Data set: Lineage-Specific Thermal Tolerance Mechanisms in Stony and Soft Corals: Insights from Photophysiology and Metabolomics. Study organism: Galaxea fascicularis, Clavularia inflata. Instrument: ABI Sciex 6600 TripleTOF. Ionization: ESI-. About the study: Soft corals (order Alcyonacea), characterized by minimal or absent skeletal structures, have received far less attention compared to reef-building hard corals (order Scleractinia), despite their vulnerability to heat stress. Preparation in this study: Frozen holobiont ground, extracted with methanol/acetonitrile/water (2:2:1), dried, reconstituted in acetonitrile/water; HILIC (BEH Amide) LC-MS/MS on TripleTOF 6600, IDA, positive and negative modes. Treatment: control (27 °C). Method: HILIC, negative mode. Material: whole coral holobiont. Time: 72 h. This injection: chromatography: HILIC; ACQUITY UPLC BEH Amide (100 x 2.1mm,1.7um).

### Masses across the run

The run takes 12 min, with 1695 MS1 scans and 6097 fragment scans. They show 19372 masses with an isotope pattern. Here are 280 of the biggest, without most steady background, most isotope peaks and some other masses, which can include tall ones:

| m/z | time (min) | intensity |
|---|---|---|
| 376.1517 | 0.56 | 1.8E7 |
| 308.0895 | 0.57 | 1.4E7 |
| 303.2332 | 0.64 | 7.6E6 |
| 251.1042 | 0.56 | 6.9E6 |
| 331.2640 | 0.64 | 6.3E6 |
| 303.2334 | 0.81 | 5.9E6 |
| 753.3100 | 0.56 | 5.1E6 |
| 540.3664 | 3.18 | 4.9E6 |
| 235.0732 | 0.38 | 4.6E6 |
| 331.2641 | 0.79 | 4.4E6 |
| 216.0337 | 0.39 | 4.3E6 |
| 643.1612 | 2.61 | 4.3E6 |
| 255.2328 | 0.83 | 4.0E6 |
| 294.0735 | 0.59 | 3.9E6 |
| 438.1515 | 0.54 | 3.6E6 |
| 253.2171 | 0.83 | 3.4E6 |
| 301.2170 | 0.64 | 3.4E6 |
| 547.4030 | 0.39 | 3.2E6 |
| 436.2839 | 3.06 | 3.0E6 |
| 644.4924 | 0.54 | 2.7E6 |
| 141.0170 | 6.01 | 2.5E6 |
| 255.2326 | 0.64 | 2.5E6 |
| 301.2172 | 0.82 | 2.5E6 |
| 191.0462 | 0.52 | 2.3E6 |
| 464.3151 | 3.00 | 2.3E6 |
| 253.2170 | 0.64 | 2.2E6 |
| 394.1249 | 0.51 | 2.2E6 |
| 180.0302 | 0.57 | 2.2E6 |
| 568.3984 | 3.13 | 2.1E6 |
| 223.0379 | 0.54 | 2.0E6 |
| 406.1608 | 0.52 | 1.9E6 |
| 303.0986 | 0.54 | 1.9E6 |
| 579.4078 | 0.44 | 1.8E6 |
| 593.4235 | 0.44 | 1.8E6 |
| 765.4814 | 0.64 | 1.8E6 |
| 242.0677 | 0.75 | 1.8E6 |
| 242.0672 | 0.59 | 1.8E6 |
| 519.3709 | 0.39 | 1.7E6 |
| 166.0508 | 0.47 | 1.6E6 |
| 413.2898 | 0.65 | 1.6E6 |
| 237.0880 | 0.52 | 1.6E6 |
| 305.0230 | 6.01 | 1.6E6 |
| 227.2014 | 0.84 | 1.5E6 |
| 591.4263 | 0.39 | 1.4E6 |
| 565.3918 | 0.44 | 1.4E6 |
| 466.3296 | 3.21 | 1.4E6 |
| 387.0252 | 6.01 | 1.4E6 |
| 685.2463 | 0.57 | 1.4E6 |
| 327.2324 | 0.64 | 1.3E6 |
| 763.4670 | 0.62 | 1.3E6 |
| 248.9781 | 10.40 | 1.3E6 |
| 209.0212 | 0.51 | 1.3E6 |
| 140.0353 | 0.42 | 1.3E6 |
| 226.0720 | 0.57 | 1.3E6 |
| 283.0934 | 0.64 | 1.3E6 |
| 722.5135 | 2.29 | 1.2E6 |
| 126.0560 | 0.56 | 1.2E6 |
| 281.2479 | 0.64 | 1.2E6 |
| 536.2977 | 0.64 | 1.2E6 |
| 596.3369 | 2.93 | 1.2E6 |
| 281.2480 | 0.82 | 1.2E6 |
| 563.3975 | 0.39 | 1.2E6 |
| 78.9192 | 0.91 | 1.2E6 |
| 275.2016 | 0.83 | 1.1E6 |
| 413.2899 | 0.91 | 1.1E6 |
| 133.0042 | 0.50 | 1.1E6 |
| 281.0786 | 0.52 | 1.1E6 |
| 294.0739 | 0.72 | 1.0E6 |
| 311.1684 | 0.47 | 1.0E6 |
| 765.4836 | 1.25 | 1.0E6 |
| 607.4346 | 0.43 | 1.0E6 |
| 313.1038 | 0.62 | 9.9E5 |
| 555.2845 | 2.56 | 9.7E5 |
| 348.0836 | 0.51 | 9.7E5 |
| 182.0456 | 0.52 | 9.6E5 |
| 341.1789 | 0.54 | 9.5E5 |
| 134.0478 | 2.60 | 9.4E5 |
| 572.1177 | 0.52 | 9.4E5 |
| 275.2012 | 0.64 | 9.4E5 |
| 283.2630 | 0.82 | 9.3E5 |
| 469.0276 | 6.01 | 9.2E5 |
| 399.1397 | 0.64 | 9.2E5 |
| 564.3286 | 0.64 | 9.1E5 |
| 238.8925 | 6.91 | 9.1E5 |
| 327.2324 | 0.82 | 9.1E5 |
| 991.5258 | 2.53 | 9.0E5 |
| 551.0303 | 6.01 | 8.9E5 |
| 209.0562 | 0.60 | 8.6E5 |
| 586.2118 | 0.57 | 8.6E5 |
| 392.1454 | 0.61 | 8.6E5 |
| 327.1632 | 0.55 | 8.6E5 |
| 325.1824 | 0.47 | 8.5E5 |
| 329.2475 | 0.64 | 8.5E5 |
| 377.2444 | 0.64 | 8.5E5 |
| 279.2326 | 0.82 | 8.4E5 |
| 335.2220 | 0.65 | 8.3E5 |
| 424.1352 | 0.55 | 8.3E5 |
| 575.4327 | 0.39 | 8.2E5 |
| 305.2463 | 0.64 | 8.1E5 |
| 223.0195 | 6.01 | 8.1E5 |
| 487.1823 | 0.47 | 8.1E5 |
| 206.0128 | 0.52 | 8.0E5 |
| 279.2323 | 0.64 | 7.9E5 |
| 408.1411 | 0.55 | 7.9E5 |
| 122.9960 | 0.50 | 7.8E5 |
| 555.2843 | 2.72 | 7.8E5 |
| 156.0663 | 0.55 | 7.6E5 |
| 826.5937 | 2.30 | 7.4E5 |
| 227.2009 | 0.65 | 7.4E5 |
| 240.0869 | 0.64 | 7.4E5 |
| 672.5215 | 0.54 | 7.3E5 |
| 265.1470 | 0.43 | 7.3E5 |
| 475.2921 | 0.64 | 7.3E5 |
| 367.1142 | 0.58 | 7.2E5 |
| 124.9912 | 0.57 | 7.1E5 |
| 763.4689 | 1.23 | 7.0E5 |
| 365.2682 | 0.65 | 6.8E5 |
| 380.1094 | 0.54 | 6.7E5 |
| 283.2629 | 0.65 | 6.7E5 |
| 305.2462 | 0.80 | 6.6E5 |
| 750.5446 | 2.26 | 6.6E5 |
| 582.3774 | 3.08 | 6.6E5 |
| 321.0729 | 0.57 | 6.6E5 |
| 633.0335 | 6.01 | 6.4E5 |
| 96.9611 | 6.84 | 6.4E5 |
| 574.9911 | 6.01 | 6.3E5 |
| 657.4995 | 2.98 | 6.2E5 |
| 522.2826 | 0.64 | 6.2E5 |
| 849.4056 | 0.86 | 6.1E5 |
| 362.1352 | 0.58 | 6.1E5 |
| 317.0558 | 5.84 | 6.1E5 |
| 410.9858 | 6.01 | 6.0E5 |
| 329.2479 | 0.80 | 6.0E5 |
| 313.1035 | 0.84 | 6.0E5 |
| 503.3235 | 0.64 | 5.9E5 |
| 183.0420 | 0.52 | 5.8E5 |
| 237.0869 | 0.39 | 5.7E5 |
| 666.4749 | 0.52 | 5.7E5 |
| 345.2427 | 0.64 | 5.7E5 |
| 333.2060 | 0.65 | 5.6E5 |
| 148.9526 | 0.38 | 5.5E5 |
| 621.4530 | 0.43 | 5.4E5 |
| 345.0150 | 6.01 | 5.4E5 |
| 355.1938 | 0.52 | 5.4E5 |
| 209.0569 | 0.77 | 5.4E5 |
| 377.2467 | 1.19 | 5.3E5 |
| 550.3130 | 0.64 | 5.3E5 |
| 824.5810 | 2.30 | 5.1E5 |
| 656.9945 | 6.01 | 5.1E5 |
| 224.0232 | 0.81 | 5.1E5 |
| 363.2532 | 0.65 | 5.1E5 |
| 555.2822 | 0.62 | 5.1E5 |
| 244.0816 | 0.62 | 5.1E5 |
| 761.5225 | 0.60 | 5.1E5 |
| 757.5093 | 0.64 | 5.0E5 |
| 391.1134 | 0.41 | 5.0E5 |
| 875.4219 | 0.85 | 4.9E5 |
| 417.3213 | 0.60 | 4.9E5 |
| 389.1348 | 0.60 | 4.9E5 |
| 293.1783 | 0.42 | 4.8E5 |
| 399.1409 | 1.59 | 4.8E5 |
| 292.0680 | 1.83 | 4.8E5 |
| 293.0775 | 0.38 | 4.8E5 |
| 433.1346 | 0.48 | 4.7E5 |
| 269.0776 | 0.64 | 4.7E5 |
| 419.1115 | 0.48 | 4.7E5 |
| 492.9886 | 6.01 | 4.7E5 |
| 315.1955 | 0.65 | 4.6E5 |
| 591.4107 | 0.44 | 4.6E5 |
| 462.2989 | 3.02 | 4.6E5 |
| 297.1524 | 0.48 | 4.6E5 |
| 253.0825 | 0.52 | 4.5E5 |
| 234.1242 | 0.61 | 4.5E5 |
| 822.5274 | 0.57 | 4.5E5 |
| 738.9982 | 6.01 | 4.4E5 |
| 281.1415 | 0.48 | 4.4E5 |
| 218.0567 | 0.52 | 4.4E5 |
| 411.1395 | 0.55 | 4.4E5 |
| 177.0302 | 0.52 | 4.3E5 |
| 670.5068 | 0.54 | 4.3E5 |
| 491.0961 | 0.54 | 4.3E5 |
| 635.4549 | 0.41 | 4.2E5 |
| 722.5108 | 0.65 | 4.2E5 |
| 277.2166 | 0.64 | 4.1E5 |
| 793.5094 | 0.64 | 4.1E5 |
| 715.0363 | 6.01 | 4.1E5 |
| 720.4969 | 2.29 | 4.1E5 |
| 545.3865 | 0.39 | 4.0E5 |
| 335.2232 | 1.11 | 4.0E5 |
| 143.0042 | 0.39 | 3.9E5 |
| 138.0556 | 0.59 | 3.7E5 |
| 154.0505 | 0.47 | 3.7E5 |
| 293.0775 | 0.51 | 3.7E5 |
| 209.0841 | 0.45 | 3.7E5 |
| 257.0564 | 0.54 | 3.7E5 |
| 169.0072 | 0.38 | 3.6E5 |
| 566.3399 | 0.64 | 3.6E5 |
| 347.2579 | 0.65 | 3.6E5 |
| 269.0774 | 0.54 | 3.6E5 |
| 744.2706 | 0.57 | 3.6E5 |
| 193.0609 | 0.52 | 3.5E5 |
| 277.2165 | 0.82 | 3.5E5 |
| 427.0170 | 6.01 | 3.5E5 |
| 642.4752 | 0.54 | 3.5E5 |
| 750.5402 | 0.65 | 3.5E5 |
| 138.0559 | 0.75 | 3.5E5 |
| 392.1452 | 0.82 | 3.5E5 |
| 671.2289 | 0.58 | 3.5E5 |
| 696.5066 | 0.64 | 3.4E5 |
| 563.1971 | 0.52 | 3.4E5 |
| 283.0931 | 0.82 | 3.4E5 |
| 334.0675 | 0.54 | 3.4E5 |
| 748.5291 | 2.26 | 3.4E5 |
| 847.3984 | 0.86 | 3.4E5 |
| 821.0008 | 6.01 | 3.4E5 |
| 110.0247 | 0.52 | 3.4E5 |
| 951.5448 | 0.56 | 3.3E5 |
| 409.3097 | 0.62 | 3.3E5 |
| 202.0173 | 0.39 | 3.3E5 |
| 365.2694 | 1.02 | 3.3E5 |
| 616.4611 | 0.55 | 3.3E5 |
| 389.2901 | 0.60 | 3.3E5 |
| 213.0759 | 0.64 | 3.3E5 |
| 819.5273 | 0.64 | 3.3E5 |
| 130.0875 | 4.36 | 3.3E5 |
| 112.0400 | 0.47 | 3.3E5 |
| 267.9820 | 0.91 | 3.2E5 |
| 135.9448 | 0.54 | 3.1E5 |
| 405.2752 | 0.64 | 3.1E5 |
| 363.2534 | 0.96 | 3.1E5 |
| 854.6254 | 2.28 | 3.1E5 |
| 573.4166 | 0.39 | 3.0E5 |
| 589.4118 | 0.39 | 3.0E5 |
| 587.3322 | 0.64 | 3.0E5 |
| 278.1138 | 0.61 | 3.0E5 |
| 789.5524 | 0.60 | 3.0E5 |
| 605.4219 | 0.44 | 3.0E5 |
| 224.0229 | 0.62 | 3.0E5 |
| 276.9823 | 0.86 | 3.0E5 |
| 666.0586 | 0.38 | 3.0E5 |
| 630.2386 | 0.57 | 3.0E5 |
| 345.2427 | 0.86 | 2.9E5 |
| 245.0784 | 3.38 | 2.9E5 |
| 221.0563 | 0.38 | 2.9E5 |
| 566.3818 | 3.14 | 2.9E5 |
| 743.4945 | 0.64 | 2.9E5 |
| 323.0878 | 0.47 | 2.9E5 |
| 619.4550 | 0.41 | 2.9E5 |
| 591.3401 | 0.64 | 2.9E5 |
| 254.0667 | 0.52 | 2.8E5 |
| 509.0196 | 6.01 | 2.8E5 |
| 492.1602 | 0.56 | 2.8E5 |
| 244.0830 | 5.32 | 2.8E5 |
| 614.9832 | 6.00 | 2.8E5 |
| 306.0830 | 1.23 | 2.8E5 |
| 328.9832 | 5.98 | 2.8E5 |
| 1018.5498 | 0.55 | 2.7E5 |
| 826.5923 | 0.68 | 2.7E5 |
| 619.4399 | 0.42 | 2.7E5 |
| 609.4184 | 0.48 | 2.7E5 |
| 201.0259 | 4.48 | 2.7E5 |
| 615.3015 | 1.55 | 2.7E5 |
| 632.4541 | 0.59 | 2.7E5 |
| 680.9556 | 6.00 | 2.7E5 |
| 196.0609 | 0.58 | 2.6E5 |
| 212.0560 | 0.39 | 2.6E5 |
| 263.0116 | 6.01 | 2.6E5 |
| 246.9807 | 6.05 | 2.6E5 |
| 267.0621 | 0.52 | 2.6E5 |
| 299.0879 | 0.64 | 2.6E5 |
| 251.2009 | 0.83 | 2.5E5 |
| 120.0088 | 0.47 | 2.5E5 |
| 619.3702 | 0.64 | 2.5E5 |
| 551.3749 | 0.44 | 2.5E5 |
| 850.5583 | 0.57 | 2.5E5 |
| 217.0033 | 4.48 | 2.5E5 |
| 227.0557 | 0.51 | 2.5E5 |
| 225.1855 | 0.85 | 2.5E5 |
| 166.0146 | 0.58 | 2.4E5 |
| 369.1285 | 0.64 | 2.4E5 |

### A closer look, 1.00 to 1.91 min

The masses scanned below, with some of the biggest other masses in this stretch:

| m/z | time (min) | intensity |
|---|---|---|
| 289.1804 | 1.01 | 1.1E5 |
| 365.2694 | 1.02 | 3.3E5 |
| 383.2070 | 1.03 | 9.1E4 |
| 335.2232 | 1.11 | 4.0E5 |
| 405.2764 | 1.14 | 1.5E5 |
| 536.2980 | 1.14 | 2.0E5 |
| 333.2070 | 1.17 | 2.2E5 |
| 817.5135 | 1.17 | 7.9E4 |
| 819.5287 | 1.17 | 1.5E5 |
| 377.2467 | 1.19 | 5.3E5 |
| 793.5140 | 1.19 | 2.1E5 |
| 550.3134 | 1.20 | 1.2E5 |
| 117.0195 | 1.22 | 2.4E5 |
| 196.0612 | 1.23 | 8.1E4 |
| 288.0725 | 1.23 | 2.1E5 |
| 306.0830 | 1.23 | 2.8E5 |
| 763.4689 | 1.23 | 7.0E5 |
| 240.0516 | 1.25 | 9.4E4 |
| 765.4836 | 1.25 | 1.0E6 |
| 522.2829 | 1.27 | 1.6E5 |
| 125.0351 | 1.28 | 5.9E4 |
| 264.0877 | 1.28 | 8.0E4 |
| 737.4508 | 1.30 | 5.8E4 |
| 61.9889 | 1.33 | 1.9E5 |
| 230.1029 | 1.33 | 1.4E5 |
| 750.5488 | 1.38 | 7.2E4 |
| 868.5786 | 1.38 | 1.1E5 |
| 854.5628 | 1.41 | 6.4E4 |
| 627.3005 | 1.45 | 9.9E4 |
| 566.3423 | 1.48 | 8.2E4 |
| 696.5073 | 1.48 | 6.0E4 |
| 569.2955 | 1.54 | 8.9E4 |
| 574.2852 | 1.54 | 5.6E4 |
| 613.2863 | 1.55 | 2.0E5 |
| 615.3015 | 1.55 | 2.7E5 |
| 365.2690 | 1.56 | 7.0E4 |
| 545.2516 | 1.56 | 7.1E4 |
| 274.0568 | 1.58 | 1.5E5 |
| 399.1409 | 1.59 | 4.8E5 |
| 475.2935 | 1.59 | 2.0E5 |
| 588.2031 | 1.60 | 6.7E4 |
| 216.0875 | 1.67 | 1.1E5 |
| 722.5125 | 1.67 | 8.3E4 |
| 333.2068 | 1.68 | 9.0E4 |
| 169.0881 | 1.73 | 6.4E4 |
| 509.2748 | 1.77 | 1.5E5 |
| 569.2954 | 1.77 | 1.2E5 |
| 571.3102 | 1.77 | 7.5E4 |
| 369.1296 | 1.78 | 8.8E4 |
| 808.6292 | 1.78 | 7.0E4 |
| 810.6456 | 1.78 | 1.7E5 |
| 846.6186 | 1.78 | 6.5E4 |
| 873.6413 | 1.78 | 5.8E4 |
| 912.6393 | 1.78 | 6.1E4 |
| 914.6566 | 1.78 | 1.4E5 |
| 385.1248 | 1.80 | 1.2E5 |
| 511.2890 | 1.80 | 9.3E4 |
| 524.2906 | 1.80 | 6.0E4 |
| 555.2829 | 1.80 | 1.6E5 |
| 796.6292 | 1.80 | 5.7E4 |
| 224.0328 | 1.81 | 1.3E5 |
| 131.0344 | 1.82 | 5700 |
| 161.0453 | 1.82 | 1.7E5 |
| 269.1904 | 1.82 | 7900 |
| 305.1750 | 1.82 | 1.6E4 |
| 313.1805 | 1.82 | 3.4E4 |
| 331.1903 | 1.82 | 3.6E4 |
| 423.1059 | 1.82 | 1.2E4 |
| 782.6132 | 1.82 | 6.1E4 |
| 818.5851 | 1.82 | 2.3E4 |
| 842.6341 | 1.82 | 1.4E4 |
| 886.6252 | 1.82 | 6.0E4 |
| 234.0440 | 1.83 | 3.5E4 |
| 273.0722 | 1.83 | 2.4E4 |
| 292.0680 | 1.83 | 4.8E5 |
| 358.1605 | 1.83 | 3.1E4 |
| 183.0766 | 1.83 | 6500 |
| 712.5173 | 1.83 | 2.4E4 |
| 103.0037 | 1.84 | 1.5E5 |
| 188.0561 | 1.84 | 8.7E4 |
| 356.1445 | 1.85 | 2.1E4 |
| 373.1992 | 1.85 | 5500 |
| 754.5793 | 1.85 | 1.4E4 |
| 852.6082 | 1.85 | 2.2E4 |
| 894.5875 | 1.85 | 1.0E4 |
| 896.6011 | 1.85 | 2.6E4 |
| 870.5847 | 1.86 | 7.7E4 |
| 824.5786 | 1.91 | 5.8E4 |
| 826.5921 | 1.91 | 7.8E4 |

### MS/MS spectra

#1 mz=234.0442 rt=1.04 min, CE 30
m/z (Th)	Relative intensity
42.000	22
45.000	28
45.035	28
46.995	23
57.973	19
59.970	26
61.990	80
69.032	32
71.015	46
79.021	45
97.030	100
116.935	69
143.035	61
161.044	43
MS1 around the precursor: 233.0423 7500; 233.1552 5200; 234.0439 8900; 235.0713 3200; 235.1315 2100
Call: By mass alone: 71.015 C3H3O2-, 45.035 C2H5O-.

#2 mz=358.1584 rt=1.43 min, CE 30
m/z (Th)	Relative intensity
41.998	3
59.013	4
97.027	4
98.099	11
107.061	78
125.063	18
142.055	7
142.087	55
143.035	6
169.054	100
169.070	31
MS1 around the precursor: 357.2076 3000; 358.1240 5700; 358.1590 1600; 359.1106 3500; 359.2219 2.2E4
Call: Ranked ion formulas (unconfirmed): C19H24N3O2S-, score 0.52. If right, neutral C19H25N3O2S, [M-H]-. Under C19H24N3O2S-: assigned ions: 169.070 C9H13OS-, 142.087 C7H12NO2-, 125.063 C7H9O2-, 107.061 C6H7N2-, 98.099 C6H12N-. The spectrum may be mixed.

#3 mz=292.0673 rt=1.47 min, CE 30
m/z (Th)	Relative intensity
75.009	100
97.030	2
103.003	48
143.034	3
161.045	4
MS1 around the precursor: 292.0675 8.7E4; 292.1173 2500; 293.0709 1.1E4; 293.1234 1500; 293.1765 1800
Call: Ranked ion formulas (unconfirmed): C10H14NO9-, score 0.76; C11H18NO4S2-, score 0.10. If right, neutral C10H15NO9, [M-H]-. Under C10H14NO9-: fragments: 161.045 C6H9O5-, 103.003 C3H3O4-, 75.009 C2H3O3-.

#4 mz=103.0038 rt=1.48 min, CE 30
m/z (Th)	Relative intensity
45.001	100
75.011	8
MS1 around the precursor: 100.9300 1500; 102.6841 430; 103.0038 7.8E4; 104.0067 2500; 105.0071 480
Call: Best ion formula, uncertain: C3H3O4-. Some main peaks are unassigned, so the spectrum may be mixed.

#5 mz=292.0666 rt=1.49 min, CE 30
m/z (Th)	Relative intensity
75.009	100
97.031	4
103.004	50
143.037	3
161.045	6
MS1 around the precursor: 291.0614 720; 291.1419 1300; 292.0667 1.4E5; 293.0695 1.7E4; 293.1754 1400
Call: Ranked ion formulas (unconfirmed): C10H14NO9-, score 0.82; C11H18NO4S2-, score 0.09. If right, neutral C10H15NO9, [M-H]-. Under C10H14NO9-: peaks explained: 161.045 C6H9O5-, 103.004 C3H3O4-, 75.009 C2H3O3-.

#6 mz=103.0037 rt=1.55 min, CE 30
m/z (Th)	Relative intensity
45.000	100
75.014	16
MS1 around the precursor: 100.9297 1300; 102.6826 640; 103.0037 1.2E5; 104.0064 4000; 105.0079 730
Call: Best ion formula, uncertain: C3H3O4-. Some main peaks are unassigned, so the spectrum may be mixed.

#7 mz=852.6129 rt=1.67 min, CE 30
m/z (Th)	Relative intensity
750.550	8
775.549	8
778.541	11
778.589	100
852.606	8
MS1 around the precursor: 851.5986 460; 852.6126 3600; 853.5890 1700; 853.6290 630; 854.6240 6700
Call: The ion is C48H87NO9P-. A better scan would help confirm this.

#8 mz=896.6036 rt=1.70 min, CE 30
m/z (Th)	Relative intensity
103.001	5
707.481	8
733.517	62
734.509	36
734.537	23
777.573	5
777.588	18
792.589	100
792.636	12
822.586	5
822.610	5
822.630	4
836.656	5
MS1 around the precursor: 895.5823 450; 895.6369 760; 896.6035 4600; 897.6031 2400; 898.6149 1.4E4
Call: Best ion formula, uncertain: C47H85F3NO11-. Another ion of the same compound would help confirm this. Estimated probability 0.81.

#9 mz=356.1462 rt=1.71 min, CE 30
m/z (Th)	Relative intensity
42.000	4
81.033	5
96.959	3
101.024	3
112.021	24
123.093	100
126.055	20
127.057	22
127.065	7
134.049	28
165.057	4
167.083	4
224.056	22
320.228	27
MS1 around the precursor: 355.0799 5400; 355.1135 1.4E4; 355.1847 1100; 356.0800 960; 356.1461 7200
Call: By mass alone: 123.093 C7H11N2-. Ranked ion formulas (unconfirmed): C13H27NO8P-, score 0.26; C15H22N3O7-, score 0.24.

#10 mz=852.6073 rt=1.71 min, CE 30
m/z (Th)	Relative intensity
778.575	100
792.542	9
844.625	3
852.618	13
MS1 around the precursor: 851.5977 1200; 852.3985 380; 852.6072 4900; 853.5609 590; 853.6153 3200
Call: The ion is C48H87NO9P-. A better scan would help confirm this. Estimated probability 0.90.

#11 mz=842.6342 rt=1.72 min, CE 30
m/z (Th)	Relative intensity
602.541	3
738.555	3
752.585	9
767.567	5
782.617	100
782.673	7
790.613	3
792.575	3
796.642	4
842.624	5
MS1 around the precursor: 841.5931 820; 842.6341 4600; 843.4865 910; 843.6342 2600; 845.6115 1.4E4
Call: Best ion formula, uncertain: C47H88NO11-. Estimated probability 0.57.
Fragment ions:
  767.567: C44H79O10- loss of C3H9NO
  782.617: C45H84NO9- loss of C2H4O2

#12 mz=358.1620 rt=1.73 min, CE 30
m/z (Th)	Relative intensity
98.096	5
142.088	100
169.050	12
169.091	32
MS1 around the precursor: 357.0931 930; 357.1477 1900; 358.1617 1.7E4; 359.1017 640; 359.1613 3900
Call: By mass alone: 98.096 C6H12N-. Ranked ion formulas (unconfirmed): C20H24NO5-, score 0.21.

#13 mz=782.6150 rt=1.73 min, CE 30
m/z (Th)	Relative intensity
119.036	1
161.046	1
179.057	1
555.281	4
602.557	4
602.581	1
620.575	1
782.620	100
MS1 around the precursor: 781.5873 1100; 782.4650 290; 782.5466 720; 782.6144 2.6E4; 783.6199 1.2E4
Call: Appears at about the same time as scan 11, and together they fit one molecule, C45H85NO9, as [M+CH3COO]- there and [M-H]- here. The ion is then C45H84NO9-.
Fragment ions:
  119.036: C4H7O4-
  161.046: C6H9O5-
  179.057: C6H11O6-
  602.557: C39H72NO3-
  620.575: C43H74NO-
  782.620: C45H84NO9- (precursor)

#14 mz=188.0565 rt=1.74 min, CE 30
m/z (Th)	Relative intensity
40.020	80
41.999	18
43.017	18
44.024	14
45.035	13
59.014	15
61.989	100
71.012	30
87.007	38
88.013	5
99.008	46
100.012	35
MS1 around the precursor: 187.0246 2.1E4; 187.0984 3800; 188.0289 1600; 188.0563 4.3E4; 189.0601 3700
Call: The ion is C7H10NO5-. Estimated probability 1.00.
Fragment ions:
  40.020: C2H2N-
  41.999: CNO-
  43.017: C2H3O-
  45.035: C2H5O-
  59.014: C2H3O2-
  71.012: C3H3O2-
  87.007: C3H3O3-
  99.008: C4H3O3- loss of C3H7NO2

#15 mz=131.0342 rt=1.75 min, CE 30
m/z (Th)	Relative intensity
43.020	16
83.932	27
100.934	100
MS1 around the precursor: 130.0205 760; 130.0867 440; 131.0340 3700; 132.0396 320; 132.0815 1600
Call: Best ion formula, uncertain: C5H7O4-. A better scan would help confirm this. Some main peaks are unassigned, so the spectrum may be mixed.

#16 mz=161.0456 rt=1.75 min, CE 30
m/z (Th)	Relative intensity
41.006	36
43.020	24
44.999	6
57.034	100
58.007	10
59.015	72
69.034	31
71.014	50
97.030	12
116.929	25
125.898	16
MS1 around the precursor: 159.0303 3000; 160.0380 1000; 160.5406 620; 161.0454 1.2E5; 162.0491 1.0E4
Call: The ion is C6H9O5-. Possibly formed in the source. Estimated probability 1.00.
Fragment ions:
  43.020: C2H3O-
  44.999: CHO2-
  57.034: C3H5O-
  59.015: C2H3O2-
  69.034: C4H5O- loss of C2H4O4
  71.014: C3H3O2- loss of C3H6O3
  97.030: C5H5O2- loss of CH2O2 + H2O

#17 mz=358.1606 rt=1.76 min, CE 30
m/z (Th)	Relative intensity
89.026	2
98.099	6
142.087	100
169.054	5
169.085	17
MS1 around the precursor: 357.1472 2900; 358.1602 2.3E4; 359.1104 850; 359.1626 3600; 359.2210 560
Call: By mass alone: 98.099 C6H12N-. Ranked ion formulas (unconfirmed): C15H24N3O7-, score 0.32; C13H29NO8P-, score 0.09.

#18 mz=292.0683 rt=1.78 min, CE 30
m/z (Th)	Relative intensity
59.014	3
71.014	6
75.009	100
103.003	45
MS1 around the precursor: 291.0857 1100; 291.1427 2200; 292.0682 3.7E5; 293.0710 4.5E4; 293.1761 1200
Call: Ranked ion formulas (unconfirmed): C10H14NO9-, score 0.55; C9H15N3O6P-, score 0.11; C11H18NO4S2-, score 0.10. If right, neutral C10H15NO9, [M-H]-. Under C10H14NO9-: assigned ions: 103.003 C3H3O4-, 75.009 C2H3O3-, 71.014 C3H3O2-.

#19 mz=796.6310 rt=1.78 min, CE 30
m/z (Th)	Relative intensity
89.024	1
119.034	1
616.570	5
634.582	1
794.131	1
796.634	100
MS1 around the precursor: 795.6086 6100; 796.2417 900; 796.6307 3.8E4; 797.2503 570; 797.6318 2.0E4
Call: [M-H]- of HexCer 40:2;O3, C46H87NO9. Estimated probability 0.92.
Fragment ions:
  89.024: C3H5O3-
  119.034: C4H7O4-
  616.570: C40H74NO3-
  634.582: C40H76NO4-
  796.634: C46H86NO9- (precursor)

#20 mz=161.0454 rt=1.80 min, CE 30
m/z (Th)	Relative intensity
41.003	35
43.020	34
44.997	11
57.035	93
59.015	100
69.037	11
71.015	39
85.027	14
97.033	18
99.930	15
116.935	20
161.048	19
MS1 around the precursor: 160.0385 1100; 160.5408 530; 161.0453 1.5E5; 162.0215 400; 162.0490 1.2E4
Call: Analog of 2,3,4,5-tetrahydroxy-6-oxohexanoic acid (O=CC(O)C(O)C(O)C(O)C(=O)O); mass difference -31.9898, -O2. 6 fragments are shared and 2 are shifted. So [M-H]- of C6H10O5. The link is tentative.
Fragment ions:
  41.003: C2HO-
  43.020: C2H3O-
  44.997: CHO2-
  57.035: C3H5O-
  59.015: C2H3O2-
  71.015: C3H3O2- loss of C3H6O3

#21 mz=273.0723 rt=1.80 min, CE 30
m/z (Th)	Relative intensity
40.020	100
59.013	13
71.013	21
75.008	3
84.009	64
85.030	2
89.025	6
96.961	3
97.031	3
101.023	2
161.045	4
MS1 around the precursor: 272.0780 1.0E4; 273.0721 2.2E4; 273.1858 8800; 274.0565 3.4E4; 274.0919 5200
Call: Ranked ion formulas (unconfirmed): C10H13N2O7-, score 0.81. Under C10H13N2O7-: assigned ions: 89.025 C3H5O3-, 84.009 C3H2NO2-, 71.013 C3H3O2-, 59.013 C2H3O2-, 40.020 C2H2N-.

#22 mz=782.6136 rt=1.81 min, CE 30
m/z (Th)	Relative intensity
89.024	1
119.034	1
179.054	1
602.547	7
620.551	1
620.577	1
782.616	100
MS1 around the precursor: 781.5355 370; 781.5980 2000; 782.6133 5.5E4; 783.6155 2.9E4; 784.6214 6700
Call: Elutes with scan 11, and the two masses fit one molecule, C45H85NO9, as [M+CH3COO]- there and [M-H]- here. [M-H]- of HexCer 39:2;O3, C45H85NO9. Estimated probability 0.97.
Fragment ions:
  89.024: C3H5O3-
  119.034: C4H7O4-
  179.054: C6H11O6-
  602.547: C39H72NO3-
  620.551: C35H74NO7-
  620.577: C43H74NO-
  782.616: C45H84NO9- (precursor)

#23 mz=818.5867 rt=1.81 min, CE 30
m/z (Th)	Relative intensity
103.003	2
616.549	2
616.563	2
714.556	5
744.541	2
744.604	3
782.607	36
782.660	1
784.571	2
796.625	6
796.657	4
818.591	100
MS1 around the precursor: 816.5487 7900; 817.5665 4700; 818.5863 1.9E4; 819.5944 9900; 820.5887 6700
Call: Appears at about the same time as scan 22, and the two masses fit one molecule, C45H85NO9, as [M-H]- there and [M+Cl]- here. Probably HexCer 39:2;O3, C45H85NO9, as [M+Cl]-. Another ion of the same compound would help confirm this. Estimated probability 0.88.
Fragment ions:
  103.003: C3H3O4-
  714.556: C40H76NO9-
  782.607: C45H84NO9- loss of HCl
  818.591: C45H85ClNO9- (precursor)

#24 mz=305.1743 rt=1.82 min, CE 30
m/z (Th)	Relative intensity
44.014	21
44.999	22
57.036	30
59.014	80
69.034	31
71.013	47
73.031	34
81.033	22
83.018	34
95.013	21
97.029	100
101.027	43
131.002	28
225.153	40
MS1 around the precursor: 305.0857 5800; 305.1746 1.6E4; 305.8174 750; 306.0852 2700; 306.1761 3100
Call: Best ion formula, uncertain: C18H25O4-. Estimated probability 0.81.
Fragment ions:
  44.999: CHO2-
  57.036: C3H5O-
  59.014: C2H3O2-
  69.034: C4H5O-
  71.013: C3H3O2-
  81.033: C5H5O-
  95.013: C5H3O2-
  97.029: C5H5O2-

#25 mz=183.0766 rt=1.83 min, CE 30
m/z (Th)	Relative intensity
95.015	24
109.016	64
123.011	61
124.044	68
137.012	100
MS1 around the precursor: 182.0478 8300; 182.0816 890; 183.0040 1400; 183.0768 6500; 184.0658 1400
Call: Best ion formula, uncertain: C8H11N2O3-. Estimated probability 0.52.
Fragment ions:
  95.015: C5H3O2- loss of C3H8N2O

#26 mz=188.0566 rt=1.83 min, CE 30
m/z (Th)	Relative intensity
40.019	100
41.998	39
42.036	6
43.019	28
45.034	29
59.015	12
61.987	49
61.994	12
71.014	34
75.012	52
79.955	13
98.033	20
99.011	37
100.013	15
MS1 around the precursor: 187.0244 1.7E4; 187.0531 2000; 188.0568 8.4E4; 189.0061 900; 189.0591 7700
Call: The ion is C7H10NO5-. Estimated probability 1.00.
Fragment ions:
  40.019: C2H2N-
  41.998: CNO-
  42.036: C2H4N-
  43.019: C2H3O-
  45.034: C2H5O-
  59.015: C2H3O2-
  71.014: C3H3O2-
  99.011: C4H3O3- loss of C3H7NO2

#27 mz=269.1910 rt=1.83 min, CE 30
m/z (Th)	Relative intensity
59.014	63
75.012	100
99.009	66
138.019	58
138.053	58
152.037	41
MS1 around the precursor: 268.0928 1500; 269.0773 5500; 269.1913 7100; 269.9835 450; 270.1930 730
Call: Best ion formula, uncertain: C19H25O-. Possibly formed in the source. Some main peaks are unassigned, so the spectrum may be mixed.

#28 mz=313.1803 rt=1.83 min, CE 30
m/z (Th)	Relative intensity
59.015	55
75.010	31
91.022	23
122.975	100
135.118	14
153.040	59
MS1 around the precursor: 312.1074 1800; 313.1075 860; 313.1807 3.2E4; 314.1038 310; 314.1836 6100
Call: Best ion formula, uncertain: C20H25O3-. Another ion of the same compound would help confirm this.

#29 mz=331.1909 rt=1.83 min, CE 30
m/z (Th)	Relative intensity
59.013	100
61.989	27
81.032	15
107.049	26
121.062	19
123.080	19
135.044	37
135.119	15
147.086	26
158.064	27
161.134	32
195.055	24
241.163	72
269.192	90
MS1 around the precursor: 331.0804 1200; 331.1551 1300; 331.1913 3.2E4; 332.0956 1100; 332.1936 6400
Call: Best ion formula, uncertain: C20H27O4-. Estimated probability 0.87.
Fragment ions:
  59.013: C2H3O2-
  107.049: C7H7O-
  123.080: C8H11O-
  135.044: C8H7O2-
  135.119: C10H15-
  161.134: C12H17-
  269.192: C19H25O- loss of CH2O3

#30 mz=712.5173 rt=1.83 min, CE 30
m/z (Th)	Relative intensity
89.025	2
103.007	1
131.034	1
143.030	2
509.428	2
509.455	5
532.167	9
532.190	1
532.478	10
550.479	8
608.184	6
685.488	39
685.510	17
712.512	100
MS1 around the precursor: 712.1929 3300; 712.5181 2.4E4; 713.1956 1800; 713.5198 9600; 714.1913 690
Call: Precursor loses HCN to 685.510. Ranked ion formulas (unconfirmed): C43H70NO7-, score 0.11.

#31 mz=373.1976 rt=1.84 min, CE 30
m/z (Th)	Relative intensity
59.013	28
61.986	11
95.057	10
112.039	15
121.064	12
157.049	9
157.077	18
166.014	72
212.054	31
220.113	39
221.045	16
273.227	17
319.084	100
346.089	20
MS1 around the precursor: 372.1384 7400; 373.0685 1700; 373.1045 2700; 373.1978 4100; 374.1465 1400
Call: Best ion formula, uncertain: C22H29O5-. A better scan would help confirm this. Some main peaks are unassigned, so the spectrum may be mixed. The spectrum may be mixed.

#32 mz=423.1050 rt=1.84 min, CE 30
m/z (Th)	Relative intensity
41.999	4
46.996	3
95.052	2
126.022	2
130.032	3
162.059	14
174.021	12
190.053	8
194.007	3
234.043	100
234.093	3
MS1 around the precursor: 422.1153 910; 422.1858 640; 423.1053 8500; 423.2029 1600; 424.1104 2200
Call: Ranked ion formulas (unconfirmed): C19H23N2O5S2-, score 0.20.

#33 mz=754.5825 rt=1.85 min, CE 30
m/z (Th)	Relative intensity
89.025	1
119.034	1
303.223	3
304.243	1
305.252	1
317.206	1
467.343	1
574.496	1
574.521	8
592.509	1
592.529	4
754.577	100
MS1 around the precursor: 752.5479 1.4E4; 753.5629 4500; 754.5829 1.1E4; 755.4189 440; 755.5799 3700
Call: Ion C43H80NO9-, likely [M-H]- of C43H81NO9; structure open. Estimated probability 0.94. Class: Sphingolipids.
Fragment ions:
  89.025: C3H5O3-
  119.034: C4H7O4-
  574.496: C40H64NO-
  574.521: C37H68NO3-
  592.529: C37H70NO4-
  754.577: C43H80NO9- (precursor)

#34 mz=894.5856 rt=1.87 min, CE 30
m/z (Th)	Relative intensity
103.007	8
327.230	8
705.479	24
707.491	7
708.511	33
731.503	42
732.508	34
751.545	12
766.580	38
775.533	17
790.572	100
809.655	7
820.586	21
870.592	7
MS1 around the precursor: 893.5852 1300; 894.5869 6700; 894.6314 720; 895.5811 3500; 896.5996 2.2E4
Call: Best ion formula, uncertain: C47H86NNaO11P-. Another ion of the same compound would help confirm this. Estimated probability 0.58.

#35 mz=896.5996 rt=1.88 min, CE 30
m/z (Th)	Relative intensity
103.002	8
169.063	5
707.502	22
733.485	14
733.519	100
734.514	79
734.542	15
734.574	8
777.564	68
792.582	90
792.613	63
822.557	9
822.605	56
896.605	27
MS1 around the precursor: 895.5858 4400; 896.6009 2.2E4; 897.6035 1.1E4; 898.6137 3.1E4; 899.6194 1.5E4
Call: Comes out with scan 22, and together they fit one molecule, C45H85NO9, as [M-H]- there and [M+CF3COO]- here. Without that clue: Best ion formula, uncertain: C49H87NO11P-. Another ion of the same compound would help confirm this. Estimated probability 0.84.
Fragment ions:
  103.002: C3H3O4-
  169.063: C5H14O4P-
  777.564: C42H82O10P-
  822.557: C46H81NO9P- loss of C3H6O2
  896.605: C49H87NO11P- (precursor)

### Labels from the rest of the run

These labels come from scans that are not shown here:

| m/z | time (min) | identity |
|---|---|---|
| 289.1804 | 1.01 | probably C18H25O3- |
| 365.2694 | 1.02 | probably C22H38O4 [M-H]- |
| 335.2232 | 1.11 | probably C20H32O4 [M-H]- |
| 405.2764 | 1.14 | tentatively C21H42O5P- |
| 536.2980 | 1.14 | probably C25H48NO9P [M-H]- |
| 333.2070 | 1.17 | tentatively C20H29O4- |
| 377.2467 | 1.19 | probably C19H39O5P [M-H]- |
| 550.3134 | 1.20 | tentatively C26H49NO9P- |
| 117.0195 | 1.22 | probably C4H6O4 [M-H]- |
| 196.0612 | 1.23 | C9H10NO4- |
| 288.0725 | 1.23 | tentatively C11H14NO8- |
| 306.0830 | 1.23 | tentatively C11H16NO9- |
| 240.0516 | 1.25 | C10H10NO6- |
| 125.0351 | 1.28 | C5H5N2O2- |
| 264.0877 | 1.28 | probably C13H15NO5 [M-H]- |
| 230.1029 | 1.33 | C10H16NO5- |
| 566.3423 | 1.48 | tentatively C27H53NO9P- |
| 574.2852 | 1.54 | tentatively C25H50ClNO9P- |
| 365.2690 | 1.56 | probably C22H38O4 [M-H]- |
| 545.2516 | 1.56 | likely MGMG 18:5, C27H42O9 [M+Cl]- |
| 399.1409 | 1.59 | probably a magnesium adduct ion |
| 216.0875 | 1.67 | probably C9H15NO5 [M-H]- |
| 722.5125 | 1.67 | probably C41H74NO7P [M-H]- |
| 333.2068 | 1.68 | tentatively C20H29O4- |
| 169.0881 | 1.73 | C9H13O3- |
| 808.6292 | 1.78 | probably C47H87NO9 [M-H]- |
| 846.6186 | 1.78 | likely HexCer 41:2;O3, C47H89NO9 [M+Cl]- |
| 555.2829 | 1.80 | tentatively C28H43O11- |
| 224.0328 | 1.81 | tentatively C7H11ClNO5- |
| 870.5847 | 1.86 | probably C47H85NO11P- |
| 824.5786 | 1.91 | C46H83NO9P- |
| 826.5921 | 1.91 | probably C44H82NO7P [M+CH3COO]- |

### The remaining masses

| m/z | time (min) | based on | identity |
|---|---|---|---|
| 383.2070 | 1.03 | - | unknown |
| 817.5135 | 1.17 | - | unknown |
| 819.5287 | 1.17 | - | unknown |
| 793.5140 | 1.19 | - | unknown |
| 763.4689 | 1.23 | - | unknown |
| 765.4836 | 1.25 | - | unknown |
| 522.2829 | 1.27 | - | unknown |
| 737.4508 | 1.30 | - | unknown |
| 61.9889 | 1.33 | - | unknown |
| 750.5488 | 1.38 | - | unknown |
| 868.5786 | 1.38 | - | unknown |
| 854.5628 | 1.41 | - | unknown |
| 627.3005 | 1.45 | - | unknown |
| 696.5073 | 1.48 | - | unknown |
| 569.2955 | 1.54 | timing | probably [M+CH3COO]- of the molecule that gives 545.2516 (likely MGMG 18:5) |
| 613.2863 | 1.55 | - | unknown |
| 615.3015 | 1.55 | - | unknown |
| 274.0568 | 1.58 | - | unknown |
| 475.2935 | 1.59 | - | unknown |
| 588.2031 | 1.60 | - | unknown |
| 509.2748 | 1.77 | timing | probably [M-H]- of the molecule that gives 555.2829 (tentatively C27H42O9) |
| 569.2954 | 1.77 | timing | probably [M+CH3COO]- of the molecule that gives 555.2829 (tentatively C27H42O9) |
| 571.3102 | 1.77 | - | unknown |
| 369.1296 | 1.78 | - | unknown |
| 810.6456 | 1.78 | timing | probably [M-H]- of the molecule that gives 846.6186 (likely HexCer 41:2;O3) |
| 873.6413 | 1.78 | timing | probably [M+NO3]- of the molecule that gives 846.6186 (likely HexCer 41:2;O3) |
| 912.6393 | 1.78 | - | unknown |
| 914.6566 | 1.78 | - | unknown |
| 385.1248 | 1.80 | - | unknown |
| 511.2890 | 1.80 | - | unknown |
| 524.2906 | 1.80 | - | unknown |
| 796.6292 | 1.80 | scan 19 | HexCer 40:2;O3, C46H87NO9 [M-H]- |
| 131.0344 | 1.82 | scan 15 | tentatively C5H7O4- (the spectrum may be mixed) |
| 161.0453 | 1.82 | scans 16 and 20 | probably C6H10O5 [M-H]- |
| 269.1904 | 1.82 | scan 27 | tentatively C19H25O- (the spectrum may be mixed) |
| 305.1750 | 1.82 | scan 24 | tentatively C18H25O4- |
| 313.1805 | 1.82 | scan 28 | tentatively C20H25O3- |
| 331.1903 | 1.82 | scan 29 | tentatively C20H27O4- |
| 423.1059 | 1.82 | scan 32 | unknown |
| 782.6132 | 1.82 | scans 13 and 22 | HexCer 39:2;O3, C45H85NO9 [M-H]- |
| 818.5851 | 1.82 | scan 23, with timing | probably [M+Cl]- of the molecule that gives 782.6132 (HexCer 39:2;O3) |
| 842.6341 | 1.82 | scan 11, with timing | probably [M+CH3COO]- of the molecule that gives 782.6132 (HexCer 39:2;O3) |
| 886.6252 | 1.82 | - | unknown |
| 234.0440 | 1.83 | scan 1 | unknown |
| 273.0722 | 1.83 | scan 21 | unknown |
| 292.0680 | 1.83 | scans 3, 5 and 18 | unknown |
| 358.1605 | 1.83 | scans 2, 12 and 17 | unknown |
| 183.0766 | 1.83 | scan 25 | tentatively C8H11N2O3- |
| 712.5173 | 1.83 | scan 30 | unknown |
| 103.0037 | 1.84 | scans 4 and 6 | tentatively C3H3O4- (the spectrum may be mixed) |
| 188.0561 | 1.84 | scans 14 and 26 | C7H10NO5- |
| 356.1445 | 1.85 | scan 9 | unknown |
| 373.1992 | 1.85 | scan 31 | tentatively C22H29O5- (the spectrum may be mixed) |
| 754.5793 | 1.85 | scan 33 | probably C43H81NO9 [M-H]- |
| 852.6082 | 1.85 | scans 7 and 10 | probably C48H87NO9P- |
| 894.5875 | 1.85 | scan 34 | tentatively C47H86NNaO11P- |
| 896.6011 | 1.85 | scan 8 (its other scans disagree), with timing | probably [M+CF3COO]- of the molecule that gives 782.6132 (HexCer 39:2;O3) |

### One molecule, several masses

- At 1.56 min, 2 masses probably come from one molecule, likely MGMG 18:5 (C27H42O9): 545.2516 [M+Cl]- and 569.2955 [M+CH3COO]-.
- At 1.78 min, 3 masses probably come from one molecule, likely HexCer 41:2;O3 (C47H89NO9): 846.6186 [M+Cl]-, 810.6456 [M-H]- and 873.6413 [M+NO3]-.
- At 1.80 min, 3 masses probably come from one molecule, C27H42O9: 555.2829 [M+HCOO]-, 509.2748 [M-H]- and 569.2954 [M+CH3COO]-.
- At 1.82 min, 4 masses probably come from one molecule, HexCer 39:2;O3 (C45H85NO9): 782.6132 [M-H]-, 842.6341 [M+CH3COO]-, 818.5851 [M+Cl]- and 896.6011 [M+CF3COO]-.